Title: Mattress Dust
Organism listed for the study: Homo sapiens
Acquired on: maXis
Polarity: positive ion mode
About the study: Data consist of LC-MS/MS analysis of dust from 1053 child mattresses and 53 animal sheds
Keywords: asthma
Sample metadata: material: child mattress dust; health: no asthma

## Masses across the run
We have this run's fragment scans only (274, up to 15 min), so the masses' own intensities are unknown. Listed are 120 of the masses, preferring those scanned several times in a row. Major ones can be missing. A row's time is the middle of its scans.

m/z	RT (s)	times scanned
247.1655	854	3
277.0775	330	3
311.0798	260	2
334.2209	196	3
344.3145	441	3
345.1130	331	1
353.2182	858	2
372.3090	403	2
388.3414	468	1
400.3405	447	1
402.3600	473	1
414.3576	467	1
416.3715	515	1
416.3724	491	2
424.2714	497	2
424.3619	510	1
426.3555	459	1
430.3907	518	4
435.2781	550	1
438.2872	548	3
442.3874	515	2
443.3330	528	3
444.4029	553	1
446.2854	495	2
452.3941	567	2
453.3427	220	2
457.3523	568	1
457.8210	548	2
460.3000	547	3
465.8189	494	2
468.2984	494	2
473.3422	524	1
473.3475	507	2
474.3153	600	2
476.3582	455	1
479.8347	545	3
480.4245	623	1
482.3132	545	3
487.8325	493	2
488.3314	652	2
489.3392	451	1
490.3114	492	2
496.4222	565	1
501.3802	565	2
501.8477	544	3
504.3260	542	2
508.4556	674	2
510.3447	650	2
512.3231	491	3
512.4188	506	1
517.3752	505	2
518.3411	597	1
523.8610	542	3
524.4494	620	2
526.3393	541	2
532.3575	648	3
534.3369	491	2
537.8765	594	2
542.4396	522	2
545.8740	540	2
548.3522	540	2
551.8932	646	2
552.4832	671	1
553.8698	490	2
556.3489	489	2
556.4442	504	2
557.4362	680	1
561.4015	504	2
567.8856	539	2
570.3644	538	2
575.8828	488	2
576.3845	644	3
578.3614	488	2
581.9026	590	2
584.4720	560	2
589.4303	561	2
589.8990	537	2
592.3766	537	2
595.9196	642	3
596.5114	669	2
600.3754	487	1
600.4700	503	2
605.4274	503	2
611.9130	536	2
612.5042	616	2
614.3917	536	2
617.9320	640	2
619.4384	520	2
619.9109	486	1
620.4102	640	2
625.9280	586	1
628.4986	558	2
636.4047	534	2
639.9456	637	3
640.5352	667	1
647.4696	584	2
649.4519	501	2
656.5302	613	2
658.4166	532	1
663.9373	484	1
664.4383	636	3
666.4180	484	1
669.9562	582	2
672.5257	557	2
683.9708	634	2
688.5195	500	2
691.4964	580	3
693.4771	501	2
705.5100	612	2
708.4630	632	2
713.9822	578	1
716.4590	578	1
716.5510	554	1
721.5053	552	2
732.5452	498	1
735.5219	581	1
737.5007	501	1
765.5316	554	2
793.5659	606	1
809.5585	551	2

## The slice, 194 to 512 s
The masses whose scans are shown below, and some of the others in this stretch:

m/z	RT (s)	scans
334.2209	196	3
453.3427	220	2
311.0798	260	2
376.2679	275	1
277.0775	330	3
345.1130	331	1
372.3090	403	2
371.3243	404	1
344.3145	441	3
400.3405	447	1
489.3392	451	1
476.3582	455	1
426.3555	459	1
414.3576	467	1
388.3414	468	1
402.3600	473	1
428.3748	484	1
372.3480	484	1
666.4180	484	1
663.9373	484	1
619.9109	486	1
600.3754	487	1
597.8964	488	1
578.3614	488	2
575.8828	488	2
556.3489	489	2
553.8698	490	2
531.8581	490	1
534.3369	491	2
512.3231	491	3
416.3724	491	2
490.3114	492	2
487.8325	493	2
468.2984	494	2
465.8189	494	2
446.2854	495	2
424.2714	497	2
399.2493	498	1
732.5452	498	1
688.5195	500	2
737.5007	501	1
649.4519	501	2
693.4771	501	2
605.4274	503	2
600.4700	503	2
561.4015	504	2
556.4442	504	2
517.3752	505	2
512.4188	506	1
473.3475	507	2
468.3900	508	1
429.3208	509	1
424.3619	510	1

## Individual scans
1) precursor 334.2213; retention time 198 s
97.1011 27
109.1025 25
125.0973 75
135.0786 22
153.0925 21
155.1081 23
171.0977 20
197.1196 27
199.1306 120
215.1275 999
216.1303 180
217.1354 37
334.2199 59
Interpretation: Formula candidates: C16H32NO6+ 0.53. Under C16H32NO6+: assigned product ions: 215.1275 C11H19O4+, 199.1306 C11H19O3+, 125.0973 C8H13O+.

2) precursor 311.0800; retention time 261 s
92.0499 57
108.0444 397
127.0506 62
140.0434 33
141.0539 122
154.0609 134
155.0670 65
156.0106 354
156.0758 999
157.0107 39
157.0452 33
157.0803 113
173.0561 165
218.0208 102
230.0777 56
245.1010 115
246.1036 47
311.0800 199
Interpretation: Likely Sulfadimethoxine, COc1cc(NS(=O)(=O)c2ccc(N)cc2)nc(OC)n1 (C12H14N4O4S, [M+H]+).
Possible structures for C12H14N4O4S [M+H]+ (probability): Sulfadimethoxine, COc1cc(NS(=O)(=O)c2ccc(N)cc2)nc(OC)n1, p=0.78 | sulphamoprine, COc1cc(OC)nc(NS(=O)(=O)c2ccc(N)cc2)n1, p=0.09 | Sulfadoxine, COc1ncnc(NS(=O)(=O)c2ccc(N)cc2)c1OC, p=0.05 | other, p=0.08
Peaks: 311.0800: C12H15N4O4S+ (precursor) | 245.1010: C12H13N4O2+ (loss of H2O2S) | 173.0561: C6H9N2O4+ (loss of C6H6N2S) | 156.0758: C6H10N3O2+ (*Nc1cc(OC)nc(OC)n1) | 156.0106: C6H6NO2S+ (*S(=O)(=O)c1ccc(N)cc1) | 154.0609: C6H8N3O2+ (*Nc1cc(OC)nc(OC)n1) | 141.0539: C7H9O3+ (loss of C5H6N4OS) | 127.0506: C5H7N2O2+ (loss of C7H8N2O2S) | 108.0444: C6H6NO+ | 92.0499: C6H6N+ (*c1ccc(N)cc1)

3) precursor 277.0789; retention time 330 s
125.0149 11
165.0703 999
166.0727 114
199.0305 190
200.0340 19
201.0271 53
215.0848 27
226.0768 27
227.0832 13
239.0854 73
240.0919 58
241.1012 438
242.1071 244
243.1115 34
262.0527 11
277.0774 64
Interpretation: Likely (2-Chlorophenyl)diphenylmethanol, OC(c1ccccc1)(c1ccccc1)c1ccccc1Cl (C19H15ClO, [M+H-H2O]+).
Possible structures for C19H15ClO [M+H-H2O]+ (probability): (2-Chlorophenyl)diphenylmethanol, OC(c1ccccc1)(c1ccccc1)c1ccccc1Cl, p=0.76 | other, p=0.24
Peaks: 277.0774: C19H14Cl+ (precursor) | 241.1012: C19H13+ (loss of HCl) | 199.0305: C13H8Cl+ (loss of C6H6) | 165.0703: C13H9+ (loss of C6H5Cl)

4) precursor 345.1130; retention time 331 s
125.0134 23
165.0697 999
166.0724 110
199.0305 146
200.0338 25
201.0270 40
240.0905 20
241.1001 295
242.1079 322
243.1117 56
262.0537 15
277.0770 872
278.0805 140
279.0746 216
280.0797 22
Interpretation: Likely clotrimazole, Clc1ccccc1C(c1ccccc1)(c1ccccc1)n1ccnc1 (C22H17ClN2, [M+H]+).
Possible structures for C22H17ClN2 [M+H]+ (probability): clotrimazole, Clc1ccccc1C(c1ccccc1)(c1ccccc1)n1ccnc1, p=0.85 | TRA, Clc1ccccc1C(c1ccccc1)(c1ccccc1)n1cccn1, p=0.09 | other, p=0.06
Peaks: 277.0770: C19H14Cl+ (*C(c1ccccc1)(c1ccccc1)c1ccccc1Cl) | 241.1001: C19H13+ (loss of C3H5ClN2) | 165.0697: C13H9+ (loss of C9H9ClN2)

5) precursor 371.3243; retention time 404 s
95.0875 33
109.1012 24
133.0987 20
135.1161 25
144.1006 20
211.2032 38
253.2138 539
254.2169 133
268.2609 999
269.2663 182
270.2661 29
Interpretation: Tentative composition C21H43N2O3+.
Peaks: 268.2609: C17H34NO+ (loss of C4H9NO2) | 253.2138: C16H29O2+ (loss of C5H14N2O)

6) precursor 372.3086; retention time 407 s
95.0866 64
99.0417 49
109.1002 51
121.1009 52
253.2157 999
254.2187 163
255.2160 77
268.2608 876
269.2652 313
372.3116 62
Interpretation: Tentative composition C21H42NO4+.
Peaks: 372.3116: C21H42NO4+ (precursor) | 268.2608: C17H34NO+ (loss of C4H8O3) | 253.2157: C16H29O2+ (loss of C5H13NO2) | 121.1009: C9H13+ | 109.1002: C8H13+ | 95.0866: C7H11+

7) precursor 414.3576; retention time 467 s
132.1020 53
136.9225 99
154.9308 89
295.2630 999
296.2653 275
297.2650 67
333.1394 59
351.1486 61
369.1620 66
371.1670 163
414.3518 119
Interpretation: Tentative composition C24H48NO4+.
Possible structures for C24H48NO4 [M]+ (probability): 2-(3-acetyloxyheptadecanoyloxy)ethyl-trimethylazanium, CCCCCCCCCCCCCCC(CC(=O)OCC[N+](C)(C)C)OC(C)=O, p=0.12 | other, p=0.88
Peaks: 295.2630: C19H35O2+ (loss of C5H13NO2) | 132.1020: C6H14NO2+

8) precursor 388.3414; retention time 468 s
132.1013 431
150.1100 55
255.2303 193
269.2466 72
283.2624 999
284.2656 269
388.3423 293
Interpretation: [M+H]+ of C22H45NO4; a weak lead is 2-[bis(2-hydroxyethyl)amino]ethyl hexadecanoate, CCCCCCCCCCCCCCCC(=O)OCCN(CCO)CCO or something close to it.
Peaks: 388.3423: C22H46NO4+ (precursor) | 283.2624: C18H35O2+ (loss of C4H11NO2) | 269.2466: C17H33O2+ (loss of C5H13NO2) | 255.2303: C16H31O2+ (loss of C6H15NO2) | 132.1013: C6H14NO2+

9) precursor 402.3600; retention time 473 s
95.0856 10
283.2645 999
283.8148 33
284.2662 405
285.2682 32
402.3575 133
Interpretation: [M]+ of C23H48NO4; probably 2-hexadecanoyloxyethyl-bis(2-hydroxyethyl)-methylazanium, CCCCCCCCCCCCCCCC(=O)OCC[N+](C)(CCO)CCO or a near isomer.
Peaks: 402.3575: C23H48NO4+ (precursor) | 283.2645: C18H35O2+ (loss of C5H13NO2)

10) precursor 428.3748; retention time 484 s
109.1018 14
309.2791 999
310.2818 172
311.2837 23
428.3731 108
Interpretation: [M]+ of C25H50NO4; a weak lead is CCCCCCCCC=CCCCCCCCC(=O)OCC[N+](C)(CCO)CCO or something close to it.
Peaks: 428.3731: C25H50NO4+ (precursor) | 309.2791: C20H37O2+ (loss of C5H13NO2)

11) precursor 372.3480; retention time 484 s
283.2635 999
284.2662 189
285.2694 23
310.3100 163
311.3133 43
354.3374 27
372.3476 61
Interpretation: Likely formula C22H45NO3 ([M+H]+, ion C22H46NO3+).
Possible structures for C22H46NO3 [M]+ (probability): 2-hexadecanoyloxyethyl-(2-hydroxyethyl)-dimethylazanium, CCCCCCCCCCCCCCCC(=O)OCC[N+](C)(C)CCO, p=0.11 | other, p=0.89
Peaks: 372.3476: C22H46NO3+ (precursor) | 310.3100: C20H40NO+ (loss of C2H6O2) | 283.2635: C18H35O2+ (loss of C4H11NO)

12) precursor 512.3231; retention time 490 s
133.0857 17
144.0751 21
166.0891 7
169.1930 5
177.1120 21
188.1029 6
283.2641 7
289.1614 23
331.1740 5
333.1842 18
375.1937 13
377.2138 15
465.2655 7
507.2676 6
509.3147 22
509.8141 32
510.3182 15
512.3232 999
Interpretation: Fragments with one fitting formula: 169.1930 C12H25+.

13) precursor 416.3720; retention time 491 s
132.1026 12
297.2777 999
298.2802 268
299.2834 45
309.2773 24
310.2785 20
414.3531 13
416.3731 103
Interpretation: Tentative composition C24H50NO4+.
Possible structures for C24H50NO4 [M]+ (probability): CCCCCCCCCCCCCCCCC(=O)OCC[N+](C)(CCO)CCO (in silico), p=0.11 | other, p=0.89
Peaks: 416.3731: C24H50NO4+ (precursor) | 297.2777: C19H37O2+ (loss of C5H13NO2)

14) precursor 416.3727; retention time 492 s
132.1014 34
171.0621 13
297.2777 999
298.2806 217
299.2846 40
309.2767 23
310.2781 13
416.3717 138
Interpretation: Tentative composition C24H50NO4+.
Possible structures for C24H50NO4 [M]+ (probability): CCCCCCCCCCCCCCCCC(=O)OCC[N+](C)(CCO)CCO (in silico), p=0.11 | other, p=0.89
Peaks: 416.3717: C24H50NO4+ (precursor) | 297.2777: C19H37O2+ (loss of C5H13NO2)

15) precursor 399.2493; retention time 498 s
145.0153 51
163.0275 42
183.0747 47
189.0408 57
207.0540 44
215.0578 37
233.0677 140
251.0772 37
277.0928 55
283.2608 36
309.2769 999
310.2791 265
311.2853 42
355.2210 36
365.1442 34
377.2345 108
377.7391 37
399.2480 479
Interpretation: Tentative composition C18H40O7P+. This scan alone may not settle the call. Some main peaks are unassigned, so the spectrum may be mixed.

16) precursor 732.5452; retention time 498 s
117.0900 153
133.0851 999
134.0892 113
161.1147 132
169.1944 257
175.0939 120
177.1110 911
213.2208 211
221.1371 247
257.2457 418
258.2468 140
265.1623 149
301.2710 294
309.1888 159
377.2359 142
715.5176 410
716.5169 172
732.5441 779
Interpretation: [M+NH4]+ of C36H74O13; probably CCCCCCCCCCCCOCCOCCOCCOCCOCCOCCOCCOCCOCCOCCOCCOCCO or a near isomer.
Peaks: 732.5441: C36H78NO13+ (precursor) | 716.5169: C35H74NO13+ (loss of CH4) | 715.5176: C36H75O13+ (loss of NH3) | 309.1888: C14H29O7+ | 301.2710: C18H37O3+ | 265.1623: C12H25O6+ | 257.2457: C16H33O2+ | 221.1371: C10H21O5+ | 213.2208: C14H29O+ | 169.1944: C12H25+ | 117.0900: C6H13O2+

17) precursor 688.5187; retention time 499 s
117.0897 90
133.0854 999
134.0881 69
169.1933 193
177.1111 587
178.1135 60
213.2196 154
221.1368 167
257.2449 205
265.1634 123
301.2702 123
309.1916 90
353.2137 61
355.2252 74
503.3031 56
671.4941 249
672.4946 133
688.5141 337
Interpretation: [M+NH4]+ of C34H70O12; a weak lead is CCCCCCCCCCCCOCCOCCOCCOCCOCCOCCOCCOCCOCCOCCOCCO or something close to it.
Peaks: 688.5141: C34H74NO12+ (precursor) | 672.4946: C33H70NO12+ (loss of CH4) | 671.4941: C34H71O12+ (loss of NH3) | 503.3031: C22H47O12+ (loss of C12H27N) | 355.2252: C23H31O3+ | 309.1916: C14H29O7+ | 301.2702: C18H37O3+ | 265.1634: C12H25O6+ | 257.2449: C16H33O2+ | 221.1368: C10H21O5+ | 213.2196: C14H29O+ | 169.1933: C12H25+ | 117.0897: C6H13O2+

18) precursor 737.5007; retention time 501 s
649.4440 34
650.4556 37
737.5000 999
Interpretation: Appears at about the same time as scan 16, and the two masses fit one molecule, C36H74O13, as [M+NH4]+ there and [M+Na]+ here. [M+Na]+ of C36H74O13; probably CCCCCCCCCCCCOCCOCCOCCOCCOCCOCCOCCOCCOCCOCCOCCOCCO or a near isomer. Another ion of the same compound would help confirm this.

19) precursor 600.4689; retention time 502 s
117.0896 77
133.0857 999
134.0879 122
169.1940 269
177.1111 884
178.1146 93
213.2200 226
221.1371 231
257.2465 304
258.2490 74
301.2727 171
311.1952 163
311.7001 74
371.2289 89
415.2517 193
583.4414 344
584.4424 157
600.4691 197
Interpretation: [M+NH4]+ of C30H62O10; a weak lead is Polidocanol, CCCCCCCCCCCCOCCOCCOCCOCCOCCOCCOCCOCCOCCO or something close to it.
Peaks: 600.4691: C30H66NO10+ (precursor) | 583.4414: C30H63O10+ (loss of NH3) | 415.2517: C18H39O10+ (loss of C12H27N) | 371.2289: C16H35O9+ | 301.2727: C18H37O3+ | 257.2465: C16H33O2+ | 221.1371: C10H21O5+ | 213.2200: C14H29O+ | 169.1940: C12H25+ | 117.0896: C6H13O2+

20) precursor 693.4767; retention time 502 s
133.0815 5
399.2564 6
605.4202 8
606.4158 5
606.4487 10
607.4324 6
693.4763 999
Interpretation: Elutes with scan 17, and together they fit one molecule, C34H70O12, as [M+NH4]+ there and [M+Na]+ here. The ion is then C34H70NaO12+.

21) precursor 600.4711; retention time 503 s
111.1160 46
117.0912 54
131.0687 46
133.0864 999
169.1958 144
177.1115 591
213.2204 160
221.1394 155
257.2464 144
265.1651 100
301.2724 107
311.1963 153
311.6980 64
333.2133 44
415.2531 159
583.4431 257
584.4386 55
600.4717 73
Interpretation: [M+NH4]+ of C30H62O10; a weak lead is Polidocanol, CCCCCCCCCCCCOCCOCCOCCOCCOCCOCCOCCOCCOCCO or something close to it.
Peaks: 600.4717: C30H66NO10+ (precursor) | 584.4386: C29H62NO10+ (loss of CH4) | 583.4431: C30H63O10+ (loss of NH3) | 415.2531: C18H39O10+ (loss of C12H27N) | 301.2724: C18H37O3+ | 265.1651: C12H25O6+ | 257.2464: C16H33O2+ | 221.1394: C10H21O5+ | 213.2204: C14H29O+ | 169.1958: C12H25+ | 131.0687: C6H11O3+ | 117.0912: C6H13O2+ | 111.1160: C8H15+

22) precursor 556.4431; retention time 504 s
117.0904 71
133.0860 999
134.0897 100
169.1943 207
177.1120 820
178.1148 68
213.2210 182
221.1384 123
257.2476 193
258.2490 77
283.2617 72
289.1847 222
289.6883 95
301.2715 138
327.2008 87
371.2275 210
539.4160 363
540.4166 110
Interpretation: [M+NH4]+ of C28H58O9; a weak lead is Octaethylene glycol monododecyl ether, CCCCCCCCCCCCOCCOCCOCCOCCOCCOCCOCCOCCO or something close to it.
Peaks: 539.4160: C28H59O9+ (loss of NH3) | 371.2275: C16H35O9+ (loss of C12H27N) | 327.2008: C14H31O8+ | 301.2715: C18H37O3+ | 283.2617: C18H35O2+ | 257.2476: C16H33O2+ | 221.1384: C10H21O5+ | 213.2210: C14H29O+ | 169.1943: C12H25+ | 117.0904: C6H13O2+

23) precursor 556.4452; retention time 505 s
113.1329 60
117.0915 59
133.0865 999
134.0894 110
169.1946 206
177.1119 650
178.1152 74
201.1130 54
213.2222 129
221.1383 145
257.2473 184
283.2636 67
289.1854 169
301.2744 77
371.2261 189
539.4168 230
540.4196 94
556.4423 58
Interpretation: [M+NH4]+ of C28H58O9; a weak lead is Octaethylene glycol monododecyl ether, CCCCCCCCCCCCOCCOCCOCCOCCOCCOCCOCCOCCO or something close to it. Class: Organooxygen compounds.
Peaks: 556.4423: C28H62NO9+ (precursor) | 539.4168: C28H59O9+ (loss of NH3) | 371.2261: C16H35O9+ (loss of C12H27N) | 301.2744: C18H37O3+ | 283.2636: C18H35O2+ | 257.2473: C16H33O2+ | 221.1383: C10H21O5+ | 213.2222: C14H29O+ | 201.1130: C10H17O4+ | 169.1946: C12H25+ | 117.0915: C6H13O2+ | 113.1329: C8H17+

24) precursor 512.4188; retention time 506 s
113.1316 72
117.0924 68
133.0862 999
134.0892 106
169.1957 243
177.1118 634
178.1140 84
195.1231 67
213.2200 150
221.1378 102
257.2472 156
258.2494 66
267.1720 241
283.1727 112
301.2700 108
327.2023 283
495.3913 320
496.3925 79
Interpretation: [M+NH4]+ of C26H54O8; a weak lead is Dodecylheptaglycol, CCCCCCCCCCCCOCCOCCOCCOCCOCCOCCOCCO or something close to it. Class: Organooxygen compounds.
Peaks: 495.3913: C26H55O8+ (loss of NH3) | 327.2023: C14H31O8+ (loss of C12H27N) | 283.1727: C12H27O7+ | 257.2472: C16H33O2+ | 221.1378: C10H21O5+ | 213.2200: C14H29O+ | 195.1231: C8H19O5+ | 169.1957: C12H25+ | 117.0924: C6H13O2+ | 113.1316: C8H17+

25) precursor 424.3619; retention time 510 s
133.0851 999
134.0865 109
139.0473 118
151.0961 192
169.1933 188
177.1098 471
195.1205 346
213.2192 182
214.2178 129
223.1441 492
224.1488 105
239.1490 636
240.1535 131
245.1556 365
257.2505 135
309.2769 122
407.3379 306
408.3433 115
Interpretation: [M+NH4]+ of C22H46O6; probably Laureth-5, CCCCCCCCCCCCOCCOCCOCCOCCOCCO or a near isomer.
Peaks: 407.3379: C22H47O6+ (loss of NH3) | 309.2769: C20H37O2+ | 239.1490: C10H23O6+ (loss of C12H27N) | 214.2178: C13H28NO+ | 213.2192: C14H29O+ | 195.1205: C8H19O5+ | 169.1933: C12H25+ | 151.0961: C6H15O4+

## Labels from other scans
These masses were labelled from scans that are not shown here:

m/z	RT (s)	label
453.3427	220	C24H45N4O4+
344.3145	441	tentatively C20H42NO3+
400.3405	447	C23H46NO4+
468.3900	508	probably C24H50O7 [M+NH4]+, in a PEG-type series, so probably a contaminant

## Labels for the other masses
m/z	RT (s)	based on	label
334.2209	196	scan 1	no label
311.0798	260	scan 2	likely Sulfadimethoxine, C12H14N4O4S [M+H]+, often an added standard
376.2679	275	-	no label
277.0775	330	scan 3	likely (2-Chlorophenyl)diphenylmethanol, C19H15ClO [M+H-H2O]+
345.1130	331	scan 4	likely clotrimazole, C22H17ClN2 [M+H]+
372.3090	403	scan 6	tentatively C21H42NO4+
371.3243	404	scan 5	tentatively C21H43N2O3+
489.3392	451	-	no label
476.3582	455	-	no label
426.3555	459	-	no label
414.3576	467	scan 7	tentatively C24H48NO4+
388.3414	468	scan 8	tentatively 2-[bis(2-hydroxyethyl)amino]ethyl hexadecanoate or an isomer, C22H45NO4 [M+H]+, usually a lab contaminant
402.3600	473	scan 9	likely 2-hexadecanoyloxyethyl-bis(2-hydroxyethyl)-methylazanium or an isomer, C23H48NO4 [M]+, usually a lab contaminant
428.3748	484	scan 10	tentatively CCCCCCCCC=CCCCCCCCC(=O)OCC[N+](C)(CCO)CCO or an isomer, C25H50NO4 [M]+, usually a lab contaminant
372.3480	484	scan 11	probably C22H45NO3 [M+H]+
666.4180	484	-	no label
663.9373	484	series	probably an ethoxylated polymer, one of a series with steps of C2H4O
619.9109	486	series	probably an ethoxylated polymer, one of a series with steps of C2H4O
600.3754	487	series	probably an ethoxylated polymer, one of a series with steps of C2H4O
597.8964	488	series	probably an ethoxylated polymer, one of a series with steps of C2H4O
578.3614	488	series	probably an ethoxylated polymer, one of a series with steps of C2H4O
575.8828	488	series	probably an ethoxylated polymer, one of a series with steps of C2H4O
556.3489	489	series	probably an ethoxylated polymer, one of a series with steps of C2H4O
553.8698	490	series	probably an ethoxylated polymer, one of a series with steps of C2H4O
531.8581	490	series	probably an ethoxylated polymer, one of a series with steps of C2H4O
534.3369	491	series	probably an ethoxylated polymer, one of a series with steps of C2H4O
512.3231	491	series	probably an ethoxylated polymer, one of a series with steps of C2H4O
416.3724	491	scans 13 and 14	tentatively C24H50NO4+
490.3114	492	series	probably an ethoxylated polymer, one of a series with steps of C2H4O
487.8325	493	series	probably an ethoxylated polymer, one of a series with steps of C2H4O
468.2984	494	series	probably an ethoxylated polymer, one of a series with steps of C2H4O
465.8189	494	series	probably an ethoxylated polymer, one of a series with steps of C2H4O
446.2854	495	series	probably an ethoxylated polymer, one of a series with steps of C2H4O
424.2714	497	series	probably an ethoxylated polymer, one of a series with steps of C2H4O
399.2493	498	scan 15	tentatively C18H40O7P+ (the spectrum may be mixed)
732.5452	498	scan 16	likely CCCCCCCCCCCCOCCOCCOCCOCCOCCOCCOCCOCCOCCOCCOCCOCCO or an isomer, C36H74O13 [M+NH4]+, usually a lab contaminant
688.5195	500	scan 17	tentatively CCCCCCCCCCCCOCCOCCOCCOCCOCCOCCOCCOCCOCCOCCOCCO or an isomer, C34H70O12 [M+NH4]+, usually a lab contaminant
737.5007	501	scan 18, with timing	probably [M+Na]+ of the molecule that gives 732.5452 (C36H74O13), usually a lab contaminant
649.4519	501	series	probably an ethoxylated polymer, one of a series with steps of C2H4O
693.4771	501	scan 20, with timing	probably [M+Na]+ of the molecule that gives 688.5195 (C34H70O12), usually a lab contaminant
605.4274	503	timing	probably [M+Na]+ of the molecule that gives 600.4700 (tentatively Polidocanol or an isomer), usually a lab contaminant
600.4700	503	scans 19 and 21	tentatively Polidocanol or an isomer, C30H62O10 [M+NH4]+, usually a lab contaminant
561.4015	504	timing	probably [M+Na]+ of the molecule that gives 556.4442 (tentatively Octaethylene glycol monododecyl ether or an isomer), usually a lab contaminant
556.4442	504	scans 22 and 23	tentatively Octaethylene glycol monododecyl ether or an isomer, C28H58O9 [M+NH4]+, usually a lab contaminant
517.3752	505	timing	probably [M+Na]+ of the molecule that gives 512.4188 (tentatively Dodecylheptaglycol or an isomer), usually a lab contaminant
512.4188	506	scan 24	tentatively Dodecylheptaglycol or an isomer, C26H54O8 [M+NH4]+, usually a lab contaminant
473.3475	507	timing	probably [M+Na]+ of the molecule that gives 468.3900 (C24H50O7), in a PEG-type series, so probably a contaminant
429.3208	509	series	probably an ethoxylated polymer, one of a series with steps of C2H4O
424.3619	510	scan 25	likely Laureth-5 or an isomer, C22H46O6 [M+NH4]+, usually a lab contaminant

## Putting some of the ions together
- At 498 s, 2 masses probably come from one molecule, likely CCCCCCCCCCCCOCCOCCOCCOCCOCCOCCOCCOCCOCCOCCOCCOCCO or an isomer (C36H74O13), usually a lab contaminant: 732.5452 [M+NH4]+ and 737.5007 [M+Na]+.
- At 500 s, 2 masses probably come from one molecule, tentatively CCCCCCCCCCCCOCCOCCOCCOCCOCCOCCOCCOCCOCCOCCOCCO or an isomer (C34H70O12), usually a lab contaminant: 688.5195 [M+NH4]+ and 693.4771 [M+Na]+.
- At 503 s, 2 masses probably come from one molecule, tentatively Polidocanol or an isomer (C30H62O10), usually a lab contaminant: 600.4700 [M+NH4]+ and 605.4274 [M+Na]+.
- At 504 s, 2 masses probably come from one molecule, tentatively Octaethylene glycol monododecyl ether or an isomer (C28H58O9), usually a lab contaminant: 556.4442 [M+NH4]+ and 561.4015 [M+Na]+.
- At 506 s, 2 masses probably come from one molecule, tentatively Dodecylheptaglycol or an isomer (C26H54O8), usually a lab contaminant: 512.4188 [M+NH4]+ and 517.3752 [M+Na]+.
- At 508 s, 2 masses probably come from one molecule, C24H50O7, in a PEG-type series, so probably a contaminant: 468.3900 [M+NH4]+ and 473.3475 [M+Na]+.